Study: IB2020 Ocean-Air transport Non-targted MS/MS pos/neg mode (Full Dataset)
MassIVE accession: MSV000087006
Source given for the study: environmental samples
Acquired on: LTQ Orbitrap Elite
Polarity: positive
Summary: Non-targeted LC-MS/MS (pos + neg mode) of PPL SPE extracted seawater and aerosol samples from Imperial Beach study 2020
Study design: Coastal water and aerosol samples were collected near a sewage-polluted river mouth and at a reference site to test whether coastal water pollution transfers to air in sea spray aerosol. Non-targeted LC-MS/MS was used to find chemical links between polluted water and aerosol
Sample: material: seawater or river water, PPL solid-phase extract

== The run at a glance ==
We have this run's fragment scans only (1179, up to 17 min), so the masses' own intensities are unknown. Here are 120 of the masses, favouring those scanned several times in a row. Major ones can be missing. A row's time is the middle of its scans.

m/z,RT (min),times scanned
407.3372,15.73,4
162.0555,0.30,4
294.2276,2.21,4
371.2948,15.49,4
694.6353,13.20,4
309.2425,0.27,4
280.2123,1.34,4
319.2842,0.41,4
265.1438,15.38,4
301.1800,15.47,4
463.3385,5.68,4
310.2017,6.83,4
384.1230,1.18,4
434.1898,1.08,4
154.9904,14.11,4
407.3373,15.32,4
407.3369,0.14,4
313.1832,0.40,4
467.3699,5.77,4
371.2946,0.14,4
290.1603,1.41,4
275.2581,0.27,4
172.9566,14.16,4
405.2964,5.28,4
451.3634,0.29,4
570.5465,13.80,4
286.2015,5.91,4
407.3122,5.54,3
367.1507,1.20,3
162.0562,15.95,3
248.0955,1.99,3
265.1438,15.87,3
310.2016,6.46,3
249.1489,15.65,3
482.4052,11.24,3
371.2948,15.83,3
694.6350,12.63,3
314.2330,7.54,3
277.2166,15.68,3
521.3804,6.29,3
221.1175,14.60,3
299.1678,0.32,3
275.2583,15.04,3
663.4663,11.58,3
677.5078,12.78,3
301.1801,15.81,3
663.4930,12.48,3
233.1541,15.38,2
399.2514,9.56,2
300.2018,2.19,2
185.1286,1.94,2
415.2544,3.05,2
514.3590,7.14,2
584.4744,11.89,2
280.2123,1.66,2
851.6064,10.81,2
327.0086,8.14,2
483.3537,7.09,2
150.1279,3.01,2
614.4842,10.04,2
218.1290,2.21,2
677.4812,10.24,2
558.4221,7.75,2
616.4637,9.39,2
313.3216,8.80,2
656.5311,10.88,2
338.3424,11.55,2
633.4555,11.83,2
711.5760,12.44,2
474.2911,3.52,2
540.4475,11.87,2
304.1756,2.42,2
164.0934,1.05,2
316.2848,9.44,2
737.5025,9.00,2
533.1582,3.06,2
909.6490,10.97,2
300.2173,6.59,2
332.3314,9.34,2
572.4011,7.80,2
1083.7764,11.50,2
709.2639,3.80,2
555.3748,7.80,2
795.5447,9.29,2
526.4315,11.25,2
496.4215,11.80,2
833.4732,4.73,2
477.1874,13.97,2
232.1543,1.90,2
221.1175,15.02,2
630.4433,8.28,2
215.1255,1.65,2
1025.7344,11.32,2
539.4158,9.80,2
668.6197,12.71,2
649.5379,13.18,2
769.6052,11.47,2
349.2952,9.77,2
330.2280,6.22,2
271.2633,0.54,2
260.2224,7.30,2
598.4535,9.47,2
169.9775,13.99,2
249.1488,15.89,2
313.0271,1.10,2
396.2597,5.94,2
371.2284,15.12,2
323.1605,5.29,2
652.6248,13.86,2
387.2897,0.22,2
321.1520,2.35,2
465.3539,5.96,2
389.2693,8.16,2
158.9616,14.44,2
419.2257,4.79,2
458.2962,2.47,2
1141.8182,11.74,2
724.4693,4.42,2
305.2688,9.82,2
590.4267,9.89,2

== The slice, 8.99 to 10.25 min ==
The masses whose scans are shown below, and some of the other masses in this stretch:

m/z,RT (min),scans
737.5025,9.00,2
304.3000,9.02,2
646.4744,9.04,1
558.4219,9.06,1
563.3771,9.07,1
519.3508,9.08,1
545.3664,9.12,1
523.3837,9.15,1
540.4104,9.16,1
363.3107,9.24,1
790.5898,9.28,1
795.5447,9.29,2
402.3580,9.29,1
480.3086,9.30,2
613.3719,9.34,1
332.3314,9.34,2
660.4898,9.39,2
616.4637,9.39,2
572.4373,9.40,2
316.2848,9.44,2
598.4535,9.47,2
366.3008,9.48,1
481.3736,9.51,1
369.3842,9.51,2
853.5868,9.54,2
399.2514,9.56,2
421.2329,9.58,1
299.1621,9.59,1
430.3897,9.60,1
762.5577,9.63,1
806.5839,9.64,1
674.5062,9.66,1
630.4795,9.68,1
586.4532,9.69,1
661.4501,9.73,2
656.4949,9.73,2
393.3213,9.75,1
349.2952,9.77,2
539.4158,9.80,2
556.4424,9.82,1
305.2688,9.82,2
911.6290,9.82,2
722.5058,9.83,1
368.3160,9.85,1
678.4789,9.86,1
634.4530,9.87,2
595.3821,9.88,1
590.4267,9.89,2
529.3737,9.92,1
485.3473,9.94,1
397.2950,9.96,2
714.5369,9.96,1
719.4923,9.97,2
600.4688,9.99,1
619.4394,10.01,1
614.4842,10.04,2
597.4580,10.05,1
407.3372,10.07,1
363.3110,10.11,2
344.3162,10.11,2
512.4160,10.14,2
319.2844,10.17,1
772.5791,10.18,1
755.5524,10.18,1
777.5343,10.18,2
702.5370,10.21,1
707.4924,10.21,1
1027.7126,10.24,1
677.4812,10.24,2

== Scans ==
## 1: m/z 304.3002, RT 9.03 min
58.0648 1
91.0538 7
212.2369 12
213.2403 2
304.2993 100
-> [M]+ of C21H38N: Benzododecinium, CCCCCCCCCCCC[N+](C)(C)Cc1ccccc1, or an isomer much like it. Class: Benzene and substituted derivatives.
Peak assignments:
304.2993 C21H38N+ precursor
212.2369 C14H30N+
91.0538 C7H7+
58.0648 C3H8N+

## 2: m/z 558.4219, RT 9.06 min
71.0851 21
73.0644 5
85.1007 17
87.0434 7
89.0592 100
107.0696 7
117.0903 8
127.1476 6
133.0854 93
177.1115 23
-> Tentatively CCCCCCCCCOCCOCCOCCOCCOCCOCCOCCOCCOCCO (C27H56O10, [M+NH4]+).
Peak assignments:
177.1115 C8H17O4+
133.0854 C6H13O3+
127.1476 C9H19+
117.0903 C6H13O2+
107.0696 C4H11O3+
89.0592 C4H9O2+
87.0434 C4H7O2+
85.1007 C6H13+
73.0644 C4H9O+
71.0851 C5H11+
Possible structures for C27H56O10 [M+NH4]+ (probability):
CCCCCCCCCOCCOCCOCCOCCOCCOCCOCCOCCOCCO (54%)
none of these (46%)

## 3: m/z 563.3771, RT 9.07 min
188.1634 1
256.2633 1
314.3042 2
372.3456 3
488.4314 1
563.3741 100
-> Comes out with scan 2, and the two masses fit one molecule, C27H56O10, as [M+NH4]+ there and [M+Na]+ here. So this ion is probably C27H56NaO10+.

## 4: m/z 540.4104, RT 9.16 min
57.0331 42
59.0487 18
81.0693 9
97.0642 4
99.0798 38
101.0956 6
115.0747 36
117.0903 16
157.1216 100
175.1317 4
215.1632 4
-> Likely formula C27H54O9 ([M+NH4]+, ion C27H58NO9+).
Peak assignments:
215.1632 C12H23O3+
175.1317 C9H19O3+
157.1216 C9H17O2+
117.0903 C6H13O2+
115.0747 C6H11O2+
101.0956 C6H13O+
99.0798 C6H11O+
97.0642 C6H9O+
81.0693 C6H9+
59.0487 C3H7O+
57.0331 C3H5O+
Possible structures for C27H54O9 [M+NH4]+ (probability):
C=CCOCC(C)OCC(C)OCC(C)OCC(C)OCC(C)OCC(C)OCC(C)OCC(C)O (in silico) (19%)
C=CCOC(C)COC(C)COC(C)COC(C)COC(C)COC(C)COC(C)COC(C)CO (in silico) (3%)
none of these (78%)

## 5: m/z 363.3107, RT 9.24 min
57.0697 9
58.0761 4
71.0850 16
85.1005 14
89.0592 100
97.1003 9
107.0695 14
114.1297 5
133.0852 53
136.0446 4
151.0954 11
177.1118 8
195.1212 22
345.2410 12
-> [M+H]+ of C20H42O5; a weak lead is 3,6,9,12-Tetraoxatetracosan-1-ol, CCCCCCCCCCCCOCCOCCOCCOCCO or something close to it.
Peak assignments:
195.1212 C8H19O5+
151.0954 C6H15O4+
107.0695 C4H11O3+
97.1003 C7H13+
85.1005 C6H13+
71.0850 C5H11+
57.0697 C4H9+

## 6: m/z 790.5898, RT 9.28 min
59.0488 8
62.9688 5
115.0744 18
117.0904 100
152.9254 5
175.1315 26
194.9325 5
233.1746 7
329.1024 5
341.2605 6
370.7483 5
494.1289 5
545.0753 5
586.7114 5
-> [M+NH4]+ of C39H80O14, probably CC(O)COC(C)COC(C)COC(C)COC(C)COC(C)COC(C)COC(C)COC(C)COC(C)COC(C)COC(C)COC(C)CO.
Peak assignments:
233.1746 C12H25O4+
175.1315 C9H19O3+
117.0904 C6H13O2+
115.0744 C6H11O2+
59.0488 C3H7O+
Possible structures for C39H80O14 [M+NH4]+ (probability):
CC(O)COC(C)COC(C)COC(C)COC(C)COC(C)COC(C)COC(C)COC(C)COC(C)COC(C)COC(C)COC(C)CO (72%)
none of these (28%)

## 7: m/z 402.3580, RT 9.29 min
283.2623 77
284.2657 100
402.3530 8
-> The ion is C23H48NO4+. This scan alone may not settle the call. Some main peaks are unassigned, so the spectrum may be mixed.

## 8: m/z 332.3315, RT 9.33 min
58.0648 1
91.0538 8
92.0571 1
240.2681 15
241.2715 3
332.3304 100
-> [M]+ of C23H42N: Benzyl-dimethyl-tetradecylammonium, CCCCCCCCCCCCCC[N+](C)(C)Cc1ccccc1, or an isomer much like it.
Peak assignments:
332.3304 C23H42N+ precursor
240.2681 C16H34N+
91.0538 C7H7+
58.0648 C3H8N+

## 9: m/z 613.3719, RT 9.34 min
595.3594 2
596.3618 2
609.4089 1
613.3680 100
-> Likely formula C34H54O8 ([M+Na]+, ion C34H54NaO8+).

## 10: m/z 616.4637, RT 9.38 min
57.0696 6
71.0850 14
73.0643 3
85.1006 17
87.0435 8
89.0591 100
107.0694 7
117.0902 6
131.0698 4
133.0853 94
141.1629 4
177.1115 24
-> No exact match. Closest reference: Polidocanol, CCCCCCCCCCCCOCCOCCOCCOCCOCCOCCOCCOCCOCCO ([M+NH4]+ 600.4681), shifted by +15.9949 (+O). (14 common, 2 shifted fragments) Likely C30H62O11, observed as [M+NH4]+. Likely change: an extra oxygen (hydroxylated or oxidized form). The scaffold is a hypothesis.
Peak assignments:
177.1115 C8H17O4+
133.0853 C6H13O3+
131.0698 C6H11O3+
117.0902 C6H13O2+
107.0694 C4H11O3+
89.0591 C4H9O2+
87.0435 C4H7O2+
85.1006 C6H13+
73.0643 C4H9O+
71.0850 C5H11+
57.0696 C4H9+

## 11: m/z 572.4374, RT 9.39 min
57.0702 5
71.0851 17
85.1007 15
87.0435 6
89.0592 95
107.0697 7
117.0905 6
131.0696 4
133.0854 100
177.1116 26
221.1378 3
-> [M+NH4]+ of C28H58O10; a weak lead is CCCCCCCCCCOCCOCCOCCOCCOCCOCCOCCOCCOCCO or something close to it.
Peak assignments:
177.1116 C8H17O4+
133.0854 C6H13O3+
117.0905 C6H13O2+
107.0697 C4H11O3+
89.0592 C4H9O2+
87.0435 C4H7O2+
85.1007 C6H13+
71.0851 C5H11+
57.0702 C4H9+

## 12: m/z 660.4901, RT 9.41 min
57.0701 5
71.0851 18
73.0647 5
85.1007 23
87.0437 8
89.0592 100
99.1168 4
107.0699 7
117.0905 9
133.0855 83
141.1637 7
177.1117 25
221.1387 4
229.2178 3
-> [M+NH4]+ of C32H66O12; a weak lead is CCCCCCCCCCOCCOCCOCCOCCOCCOCCOCCOCCOCCOCCOCCO or something close to it. Class: Organooxygen compounds.
Peak assignments:
177.1117 C8H17O4+
141.1637 C10H21+
133.0855 C6H13O3+
117.0905 C6H13O2+
107.0699 C4H11O3+
99.1168 C7H15+
89.0592 C4H9O2+
87.0437 C4H7O2+
85.1007 C6H13+
73.0647 C4H9O+
71.0851 C5H11+
57.0701 C4H9+

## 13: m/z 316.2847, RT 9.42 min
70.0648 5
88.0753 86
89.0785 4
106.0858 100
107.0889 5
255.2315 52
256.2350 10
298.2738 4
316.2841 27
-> [M+H]+ of C18H37NO3; probably N,N-bis(2-hydroxyethyl)tetradecanamide, CCCCCCCCCCCCCC(=O)N(CCO)CCO or a near isomer.
Peak assignments:
316.2841 C18H38NO3+ precursor
255.2315 C16H31O2+
106.0858 C4H12NO2+
88.0753 C4H10NO+
70.0648 C4H8N+

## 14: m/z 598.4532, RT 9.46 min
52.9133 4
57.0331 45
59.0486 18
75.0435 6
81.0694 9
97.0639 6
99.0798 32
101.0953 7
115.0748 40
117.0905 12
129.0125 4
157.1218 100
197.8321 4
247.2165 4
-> Likely formula C30H60O10 ([M+NH4]+, ion C30H64NO10+).
Peak assignments:
157.1218 C9H17O2+
117.0905 C6H13O2+
115.0748 C6H11O2+
101.0953 C6H13O+
99.0798 C6H11O+
97.0639 C6H9O+
81.0694 C6H9+
75.0435 C3H7O2+
59.0486 C3H7O+
57.0331 C3H5O+
Possible structures for C30H60O10 [M+NH4]+ (probability):
C=CCOCC(C)OCC(C)OCC(C)OCC(C)OCC(C)OCC(C)OCC(C)OCC(C)OCC(C)O (in silico) (18%)
C=CCOC(C)COC(C)COC(C)COC(C)COC(C)COC(C)COC(C)COC(C)COC(C)CO (in silico) (5%)
none of these (77%)

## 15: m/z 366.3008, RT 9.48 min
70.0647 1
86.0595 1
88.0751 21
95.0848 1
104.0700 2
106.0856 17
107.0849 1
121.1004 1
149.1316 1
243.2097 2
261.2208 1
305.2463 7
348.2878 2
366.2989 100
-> Tentatively the lipid FA 18:3 amide of diethanolamine (C22H39NO3, [M+H]+).
Peak assignments:
366.2989 C22H40NO3+ precursor
348.2878 C22H38NO2+
305.2463 C20H33O2+
261.2208 C18H29O+
106.0856 C4H12NO2+
104.0700 C4H10NO2+
88.0751 C4H10NO+
86.0595 C4H8NO+
70.0647 C4H8N+

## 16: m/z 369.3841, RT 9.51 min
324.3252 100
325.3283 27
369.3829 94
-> [M+H]+ of C23H48N2O; probably Stearamidopropyl dimethylamine, CCCCCCCCCCCCCCCCCC(=O)NCCCN(C)C or a near isomer. Class: Fatty Acyls.
Peak assignments:
369.3829 C23H49N2O+ precursor
324.3252 C21H42NO+

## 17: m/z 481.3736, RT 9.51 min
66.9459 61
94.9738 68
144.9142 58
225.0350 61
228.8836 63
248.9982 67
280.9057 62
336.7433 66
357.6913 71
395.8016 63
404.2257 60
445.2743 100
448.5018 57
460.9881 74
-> The ion is C25H53O8+. This scan alone may not settle the call.

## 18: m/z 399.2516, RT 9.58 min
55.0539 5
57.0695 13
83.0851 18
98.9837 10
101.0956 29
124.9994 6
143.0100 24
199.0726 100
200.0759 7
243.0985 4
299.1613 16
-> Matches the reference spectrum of Tri(butoxyethyl)phosphate. Formula C18H39O7P, ion [M+H]+, structure CCCCOCCOP(=O)(OCCOCCCC)OCCOCCCC. Isomers are not excluded.
Peak assignments:
299.1613 C12H28O6P+
243.0985 C8H20O6P+
199.0726 C6H16O5P+
143.0100 C2H8O5P+
124.9994 C2H6O4P+
101.0956 C6H13O+
98.9837 H4O4P+
83.0851 C6H11+
57.0695 C4H9+

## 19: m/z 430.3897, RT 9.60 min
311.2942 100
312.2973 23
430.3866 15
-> [M]+ of C25H52NO4; a weak lead is bis(2-hydroxyethyl)-methyl-(2-octadecanoyloxyethyl)azanium, CCCCCCCCCCCCCCCCCC(=O)OCC[N+](C)(CCO)CCO or something close to it.
Peak assignments:
430.3866 C25H52NO4+ precursor
311.2942 C20H39O2+

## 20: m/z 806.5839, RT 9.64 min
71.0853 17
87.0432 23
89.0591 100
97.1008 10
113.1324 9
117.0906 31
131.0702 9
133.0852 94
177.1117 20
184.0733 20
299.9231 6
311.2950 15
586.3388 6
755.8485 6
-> [M+NH4]+ of C39H80O15; a weak lead is CCCCCCCCCCCOCCOCCOCCOCCOCCOCCOCCOCCOCCOCCOCCOCCOCCOCCO or something close to it.
Peak assignments:
177.1117 C8H17O4+
133.0852 C6H13O3+
131.0702 C6H11O3+
117.0906 C6H13O2+
113.1324 C8H17+
97.1008 C7H13+
89.0591 C4H9O2+
87.0432 C4H7O2+
71.0853 C5H11+
Possible structures for C39H80O15 [M+NH4]+ (probability):
CCCCCCCCCCCOCCOCCOCCOCCOCCOCCOCCOCCOCCOCCOCCOCCOCCOCCO (39%)
none of these (61%)

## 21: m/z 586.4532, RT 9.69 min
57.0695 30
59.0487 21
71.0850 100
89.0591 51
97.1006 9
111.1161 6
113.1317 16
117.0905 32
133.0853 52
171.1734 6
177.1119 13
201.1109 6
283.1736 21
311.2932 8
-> [M+NH4]+ of C29H60O10; a weak lead is CCCCCCCCCCCOCCOCCOCCOCCOCCOCCOCCOCCOCCO or something close to it. Class: Organooxygen compounds.
Peak assignments:
311.2932 C20H39O2+
283.1736 C12H27O7+
201.1109 C10H17O4+
177.1119 C8H17O4+
171.1734 C11H23O+
133.0853 C6H13O3+
117.0905 C6H13O2+
113.1317 C8H17+
111.1161 C8H15+
97.1006 C7H13+
89.0591 C4H9O2+
71.0850 C5H11+
59.0487 C3H7O+
57.0695 C4H9+

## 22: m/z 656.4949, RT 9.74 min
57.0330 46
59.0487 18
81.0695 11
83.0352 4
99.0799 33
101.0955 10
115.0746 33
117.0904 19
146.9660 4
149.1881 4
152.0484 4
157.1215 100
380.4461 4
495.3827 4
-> Likely formula C33H66O11 ([M+NH4]+, ion C33H70NO11+).
Peak assignments:
157.1215 C9H17O2+
117.0904 C6H13O2+
115.0746 C6H11O2+
101.0955 C6H13O+
99.0799 C6H11O+
81.0695 C6H9+
59.0487 C3H7O+
57.0330 C3H5O+
Possible structures for C33H66O11 [M+NH4]+ (probability):
C=CCOCC(C)OCC(C)OCC(C)OCC(C)OCC(C)OCC(C)OCC(C)OCC(C)OCC(C)OCC(C)O (in silico) (10%)
C=CCOC(C)COC(C)COC(C)COC(C)COC(C)COC(C)COC(C)COC(C)COC(C)COC(C)CO (in silico) (8%)
CCC(C)(C)C(=O)OCC(C)OCC(C)OCC(C)OCC(C)OCC(C)OCC(C)OCC(C)OCC(C)OCC(C)O (3%)
C=CCOCCCOCCCOCCCOCCCOCCCOCCCOCCCOCCCOCCCOCC(C)O (3%)
none of these (76%)

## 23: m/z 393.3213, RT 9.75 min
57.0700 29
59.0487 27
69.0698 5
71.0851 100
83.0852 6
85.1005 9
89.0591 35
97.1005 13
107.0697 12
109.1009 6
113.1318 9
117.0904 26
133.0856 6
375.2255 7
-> Likely formula C21H44O6 ([M+H]+, ion C21H45O6+).
Peak assignments:
117.0904 C6H13O2+
113.1318 C8H17+
109.1009 C8H13+
107.0697 C4H11O3+
97.1005 C7H13+
85.1005 C6H13+
83.0852 C6H11+
71.0851 C5H11+
69.0698 C5H9+
59.0487 C3H7O+
57.0700 C4H9+

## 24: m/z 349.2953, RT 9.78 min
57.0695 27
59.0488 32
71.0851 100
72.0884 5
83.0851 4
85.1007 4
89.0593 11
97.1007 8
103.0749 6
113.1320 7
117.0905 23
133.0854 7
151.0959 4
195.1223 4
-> Likely formula C19H40O5 ([M+H]+, ion C19H41O5+).
Peak assignments:
195.1223 C8H19O5+
151.0959 C6H15O4+
117.0905 C6H13O2+
113.1320 C8H17+
103.0749 C5H11O2+
97.1007 C7H13+
85.1007 C6H13+
83.0851 C6H11+
71.0851 C5H11+
59.0488 C3H7O+
57.0695 C4H9+

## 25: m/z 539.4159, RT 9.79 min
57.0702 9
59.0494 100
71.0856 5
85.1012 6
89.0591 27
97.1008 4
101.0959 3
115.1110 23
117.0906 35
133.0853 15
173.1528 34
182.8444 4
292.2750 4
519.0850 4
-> Likely formula C28H58O9 ([M+H]+, ion C28H59O9+).
Peak assignments:
173.1528 C10H21O2+
133.0853 C6H13O3+
117.0906 C6H13O2+
115.1110 C7H15O+
97.1008 C7H13+
89.0591 C4H9O2+
85.1012 C6H13+
71.0856 C5H11+
59.0494 C3H7O+
57.0702 C4H9+

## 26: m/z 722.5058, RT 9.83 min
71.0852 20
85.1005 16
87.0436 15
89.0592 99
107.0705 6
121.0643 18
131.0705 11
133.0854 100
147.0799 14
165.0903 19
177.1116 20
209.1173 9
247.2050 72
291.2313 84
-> [M+NH4]+ of C37H68O12; a weak lead is CCCCCCCCCc1ccc(OCCOCCOCCOCCOCCOCCOCCOCCOCCOCCOCCO)cc1 or something close to it.
Peak assignments:
291.2313 C19H31O2+
247.2050 C17H27O+
209.1173 C12H17O3+
177.1116 C8H17O4+
165.0903 C10H13O2+
147.0799 C10H11O+
133.0854 C6H13O3+
131.0705 C6H11O3+
121.0643 C8H9O+
107.0705 C4H11O3+
89.0592 C4H9O2+
87.0436 C4H7O2+
85.1005 C6H13+
71.0852 C5H11+
Possible structures for C37H68O12 [M+NH4]+ (probability):
CCCCCCCCCc1ccc(OCCOCCOCCOCCOCCOCCOCCOCCOCCOCCOCCO)cc1 (37%)
CCCCCCC(C)(C)c1ccc(OCCOCCOCCOCCOCCOCCOCCOCCOCCOCCOCCO)cc1 (11%)
CCC(C)CCC(CC)c1ccc(OCCOCCOCCOCCOCCOCCOCCOCCOCCOCCOCCO)cc1 (6%)
none of these (46%)

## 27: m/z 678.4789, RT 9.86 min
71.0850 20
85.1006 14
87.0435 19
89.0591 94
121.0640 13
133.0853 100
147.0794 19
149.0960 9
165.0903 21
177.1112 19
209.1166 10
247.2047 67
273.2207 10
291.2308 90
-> [M+NH4]+ of C35H64O11; a weak lead is CCCCCCCCCc1ccc(OCCOCCOCCOCCOCCOCCOCCOCCOCCOCCO)cc1 or something close to it.
Peak assignments:
291.2308 C19H31O2+
273.2207 C19H29O+
247.2047 C17H27O+
209.1166 C12H17O3+
177.1112 C8H17O4+
165.0903 C10H13O2+
149.0960 C10H13O+
147.0794 C10H11O+
133.0853 C6H13O3+
121.0640 C8H9O+
89.0591 C4H9O2+
87.0435 C4H7O2+
85.1006 C6H13+
71.0850 C5H11+
Possible structures for C35H64O11 [M+NH4]+ (probability):
CCCCCCCCCc1ccc(OCCOCCOCCOCCOCCOCCOCCOCCOCCOCCO)cc1 (18%)
CCCCCCC(C)(C)c1ccc(OCCOCCOCCOCCOCCOCCOCCOCCOCCOCCO)cc1 (14%)
CC(C)CC(C)CC(C)c1ccc(OCCOCCOCCOCCOCCOCCOCCOCCOCCOCCO)cc1 (6%)
none of these (62%)

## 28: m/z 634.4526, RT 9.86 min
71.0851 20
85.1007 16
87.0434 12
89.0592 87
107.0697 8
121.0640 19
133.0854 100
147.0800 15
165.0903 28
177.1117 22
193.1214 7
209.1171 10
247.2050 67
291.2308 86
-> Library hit: Nonoxynol-9; C33H60O10; [M+NH4]+; CCCCCCCCCc1ccc(OCCOCCOCCOCCOCCOCCOCCOCCOCCO)cc1.
Peak assignments:
291.2308 C19H31O2+
247.2050 C17H27O+
209.1171 C12H17O3+
193.1214 C12H17O2+
177.1117 C8H17O4+
165.0903 C10H13O2+
147.0800 C10H11O+
133.0854 C6H13O3+
121.0640 C8H9O+
107.0697 C4H11O3+
89.0592 C4H9O2+
87.0434 C4H7O2+
85.1007 C6H13+
71.0851 C5H11+

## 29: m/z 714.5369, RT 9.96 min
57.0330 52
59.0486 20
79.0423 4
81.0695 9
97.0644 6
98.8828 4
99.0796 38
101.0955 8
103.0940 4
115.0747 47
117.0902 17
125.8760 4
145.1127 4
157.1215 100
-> Best ion formula, uncertain: C36H76NO12+.
Peak assignments:
157.1215 C9H17O2+
117.0902 C6H13O2+
115.0747 C6H11O2+
101.0955 C6H13O+
99.0796 C6H11O+
97.0644 C6H9O+
81.0695 C6H9+
59.0486 C3H7O+
57.0330 C3H5O+
Possible structures for C36H72O12 [M+NH4]+ (probability):
C=CCOCC(C)OCC(C)OCC(C)OCC(C)OCC(C)OCC(C)OCC(C)OCC(C)OCC(C)OCC(C)OCC(C)O (in silico) (14%)
none of these (86%)

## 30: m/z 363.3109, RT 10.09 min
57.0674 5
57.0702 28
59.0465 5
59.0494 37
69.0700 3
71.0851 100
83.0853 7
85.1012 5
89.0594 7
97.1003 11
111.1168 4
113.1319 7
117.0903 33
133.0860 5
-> Likely formula C20H42O5 ([M+H]+, ion C20H43O5+).
Peak assignments:
117.0903 C6H13O2+
113.1319 C8H17+
111.1168 C8H15+
97.1003 C7H13+
85.1012 C6H13+
83.0853 C6H11+
71.0851 C5H11+
59.0494 C3H7O+
57.0702 C4H9+
Possible structures for C20H42O5 [M+H]+ (probability):
CCCCC(CC)COCC(C)OCC(C)OCC(C)OCC(C)O (24%)
CCCCCCCCOCC(C)OCC(C)OCC(C)OCC(C)O (18%)
CCCCC(CC)COC(C)COC(C)COC(C)COC(C)CO (6%)
3,6,9,12-Tetraoxatetracosan-1-ol, CCCCCCCCCCCCOCCOCCOCCOCCO (6%)
2-[2-[2-(2-octoxypropoxy)propoxy]propoxy]propan-1-ol, CCCCCCCCOC(C)COC(C)COC(C)COC(C)CO (5%)
none of these (41%)

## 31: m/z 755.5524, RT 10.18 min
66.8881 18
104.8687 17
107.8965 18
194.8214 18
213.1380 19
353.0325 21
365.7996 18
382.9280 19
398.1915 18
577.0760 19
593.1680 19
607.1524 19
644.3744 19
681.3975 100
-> Best ion formula, uncertain: C39H79O13+. Another ion of the same compound would help confirm this.

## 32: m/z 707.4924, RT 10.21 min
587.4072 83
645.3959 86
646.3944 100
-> The ion is C35H72NaO12+. Another ion of the same compound would help confirm this.

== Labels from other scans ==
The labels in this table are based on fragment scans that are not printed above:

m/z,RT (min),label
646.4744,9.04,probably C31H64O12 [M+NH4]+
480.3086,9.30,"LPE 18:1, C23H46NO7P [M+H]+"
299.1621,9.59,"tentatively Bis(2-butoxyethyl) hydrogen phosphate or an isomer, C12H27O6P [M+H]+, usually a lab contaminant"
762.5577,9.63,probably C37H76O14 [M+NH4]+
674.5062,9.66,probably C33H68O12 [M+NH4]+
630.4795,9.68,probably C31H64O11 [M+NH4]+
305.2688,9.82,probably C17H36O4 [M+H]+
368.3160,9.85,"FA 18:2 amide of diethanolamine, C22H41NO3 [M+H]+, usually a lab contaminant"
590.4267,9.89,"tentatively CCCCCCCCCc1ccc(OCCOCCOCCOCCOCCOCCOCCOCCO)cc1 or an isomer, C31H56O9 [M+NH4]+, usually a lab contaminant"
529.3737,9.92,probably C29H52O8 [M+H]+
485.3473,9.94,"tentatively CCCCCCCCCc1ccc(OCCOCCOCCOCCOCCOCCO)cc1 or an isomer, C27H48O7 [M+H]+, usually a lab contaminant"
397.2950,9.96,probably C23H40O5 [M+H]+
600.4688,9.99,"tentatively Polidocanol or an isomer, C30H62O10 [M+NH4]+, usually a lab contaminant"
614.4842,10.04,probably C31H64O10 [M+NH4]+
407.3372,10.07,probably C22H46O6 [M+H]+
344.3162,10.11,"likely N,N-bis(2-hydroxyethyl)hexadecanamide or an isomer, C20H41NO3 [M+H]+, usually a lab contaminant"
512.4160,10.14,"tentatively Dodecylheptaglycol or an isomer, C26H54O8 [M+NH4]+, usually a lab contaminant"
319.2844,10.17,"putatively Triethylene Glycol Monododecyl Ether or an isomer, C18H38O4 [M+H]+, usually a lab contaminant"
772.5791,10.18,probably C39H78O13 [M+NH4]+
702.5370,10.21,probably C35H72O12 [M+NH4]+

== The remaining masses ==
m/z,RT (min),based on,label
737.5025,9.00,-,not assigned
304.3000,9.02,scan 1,"Benzododecinium or an isomer, C21H38N [M]+, usually a lab contaminant"
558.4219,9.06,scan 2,"tentatively CCCCCCCCCOCCOCCOCCOCCOCCOCCOCCOCCOCCO, C27H56O10 [M+NH4]+, usually a lab contaminant"
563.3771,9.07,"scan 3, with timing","probably [M+Na]+ of the molecule that gives 558.4219 (tentatively CCCCCCCCCOCCOCCOCCOCCOCCOCCOCCOCCOCCO), usually a lab contaminant"
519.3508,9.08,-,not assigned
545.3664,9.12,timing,probably [M+Na]+ of the molecule that gives 540.4104 (C27H54O9)
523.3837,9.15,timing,probably [M+H]+ of the molecule that gives 540.4104 (C27H54O9)
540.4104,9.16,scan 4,probably C27H54O9 [M+NH4]+
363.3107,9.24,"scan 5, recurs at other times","tentatively 3,6,9,12-Tetraoxatetracosan-1-ol or an isomer, C20H42O5 [M+H]+, usually a lab contaminant (perhaps background, or a peak's tail)"
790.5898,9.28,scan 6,"likely CC(O)COC(C)COC(C)COC(C)COC(C)COC(C)COC(C)COC(C)COC(C)COC(C)COC(C)COC(C)COC(C)CO, C39H80O14 [M+NH4]+, usually a lab contaminant"
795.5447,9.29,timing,"probably [M+Na]+ of the molecule that gives 790.5898 (C39H80O14), usually a lab contaminant"
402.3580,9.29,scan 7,probably C23H48NO4+ (the spectrum may be mixed)
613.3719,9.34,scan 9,probably C34H54O8 [M+Na]+
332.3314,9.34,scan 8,"Benzyl-dimethyl-tetradecylammonium or an isomer, C23H42N [M]+, usually a lab contaminant"
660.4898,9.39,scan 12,"tentatively CCCCCCCCCCOCCOCCOCCOCCOCCOCCOCCOCCOCCOCCOCCO or an isomer, C32H66O12 [M+NH4]+, usually a lab contaminant"
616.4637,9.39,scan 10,probably C30H62O11 [M+NH4]+
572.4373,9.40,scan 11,"tentatively CCCCCCCCCCOCCOCCOCCOCCOCCOCCOCCOCCOCCO or an isomer, C28H58O10 [M+NH4]+, usually a lab contaminant"
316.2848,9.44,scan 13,"likely N,N-bis(2-hydroxyethyl)tetradecanamide or an isomer, C18H37NO3 [M+H]+, usually a lab contaminant"
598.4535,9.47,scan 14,probably C30H60O10 [M+NH4]+
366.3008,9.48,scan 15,"tentatively FA 18:3 amide of diethanolamine, C22H39NO3 [M+H]+"
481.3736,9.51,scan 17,probably C25H53O8+
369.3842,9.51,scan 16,"likely Stearamidopropyl dimethylamine or an isomer, C23H48N2O [M+H]+, usually a lab contaminant"
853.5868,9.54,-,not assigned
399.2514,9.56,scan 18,"putatively Tri(butoxyethyl)phosphate, C18H39O7P [M+H]+, usually a lab contaminant"
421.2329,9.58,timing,"probably [M+Na]+ of the molecule that gives 399.2514 (putatively Tri(butoxyethyl)phosphate), usually a lab contaminant"
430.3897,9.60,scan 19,"tentatively bis(2-hydroxyethyl)-methyl-(2-octadecanoyloxyethyl)azanium or an isomer, C25H52NO4 [M]+, usually a lab contaminant"
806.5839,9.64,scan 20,"tentatively CCCCCCCCCCCOCCOCCOCCOCCOCCOCCOCCOCCOCCOCCOCCOCCOCCOCCO or an isomer, C39H80O15 [M+NH4]+, usually a lab contaminant"
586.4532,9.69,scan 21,"tentatively CCCCCCCCCCCOCCOCCOCCOCCOCCOCCOCCOCCOCCO or an isomer, C29H60O10 [M+NH4]+, usually a lab contaminant"
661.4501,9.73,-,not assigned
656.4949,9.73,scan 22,probably C33H66O11 [M+NH4]+
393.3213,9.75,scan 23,probably C21H44O6 [M+H]+
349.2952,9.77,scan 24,probably C19H40O5 [M+H]+
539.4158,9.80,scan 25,probably C28H58O9 [M+H]+
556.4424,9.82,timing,probably [M+NH4]+ of the molecule that gives 539.4158 (C28H58O9)
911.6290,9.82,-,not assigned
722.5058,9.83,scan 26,"tentatively CCCCCCCCCc1ccc(OCCOCCOCCOCCOCCOCCOCCOCCOCCOCCOCCO)cc1 or an isomer, C37H68O12 [M+NH4]+, usually a lab contaminant"
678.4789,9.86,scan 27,"tentatively CCCCCCCCCc1ccc(OCCOCCOCCOCCOCCOCCOCCOCCOCCOCCO)cc1 or an isomer, C35H64O11 [M+NH4]+, usually a lab contaminant"
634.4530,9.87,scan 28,"putatively Nonoxynol-9, C33H60O10 [M+NH4]+, usually a lab contaminant"
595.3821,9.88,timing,"probably [M+Na]+ of the molecule that gives 590.4267 (tentatively CCCCCCCCCc1ccc(OCCOCCOCCOCCOCCOCCOCCOCCO)cc1 or an isomer), usually a lab contaminant"
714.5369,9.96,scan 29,tentatively C36H76NO12+
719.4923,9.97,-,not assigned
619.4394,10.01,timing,probably [M+Na]+ of the molecule that gives 614.4842 (C31H64O10)
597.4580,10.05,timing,probably [M+H]+ of the molecule that gives 614.4842 (C31H64O10)
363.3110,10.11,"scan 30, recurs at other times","probably C20H42O5 [M+H]+ (perhaps background, or a peak's tail)"
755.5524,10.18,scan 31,tentatively C39H79O13+
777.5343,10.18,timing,probably [M+Na]+ of the molecule that gives 772.5791 (C39H78O13)
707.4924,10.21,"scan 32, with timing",probably [M+Na]+ of the molecule that gives 702.5370 (C35H72O12)
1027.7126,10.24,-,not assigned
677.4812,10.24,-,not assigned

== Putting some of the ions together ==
- At 9.06 min, 2 masses probably come from one molecule, tentatively CCCCCCCCCOCCOCCOCCOCCOCCOCCOCCOCCOCCO (C27H56O10), usually a lab contaminant: 558.4219 [M+NH4]+ and 563.3771 [M+Na]+.
- At 9.16 min, 3 masses probably come from one molecule, C27H54O9: 540.4104 [M+NH4]+, 523.3837 [M+H]+ and 545.3664 [M+Na]+.
- At 9.28 min, 2 masses probably come from one molecule, likely CC(O)COC(C)COC(C)COC(C)COC(C)COC(C)COC(C)COC(C)COC(C)COC(C)COC(C)COC(C)COC(C)CO (C39H80O14), usually a lab contaminant: 790.5898 [M+NH4]+ and 795.5447 [M+Na]+.
- At 9.56 min, 2 masses probably come from one molecule, putatively Tri(butoxyethyl)phosphate (C18H39O7P), usually a lab contaminant: 399.2514 [M+H]+ and 421.2329 [M+Na]+.
- At 9.80 min, 2 masses probably come from one molecule, C28H58O9: 539.4158 [M+H]+ and 556.4424 [M+NH4]+.
- At 9.89 min, 2 masses probably come from one molecule, tentatively CCCCCCCCCc1ccc(OCCOCCOCCOCCOCCOCCOCCOCCO)cc1 or an isomer (C31H56O9), usually a lab contaminant: 590.4267 [M+NH4]+ and 595.3821 [M+Na]+.
- At 10.04 min, 3 masses probably come from one molecule, C31H64O10: 614.4842 [M+NH4]+, 597.4580 [M+H]+ and 619.4394 [M+Na]+.
- At 10.18 min, 2 masses probably come from one molecule, C39H78O13: 772.5791 [M+NH4]+ and 777.5343 [M+Na]+.
- At 10.21 min, 2 masses probably come from one molecule, C35H72O12: 702.5370 [M+NH4]+ and 707.4924 [M+Na]+.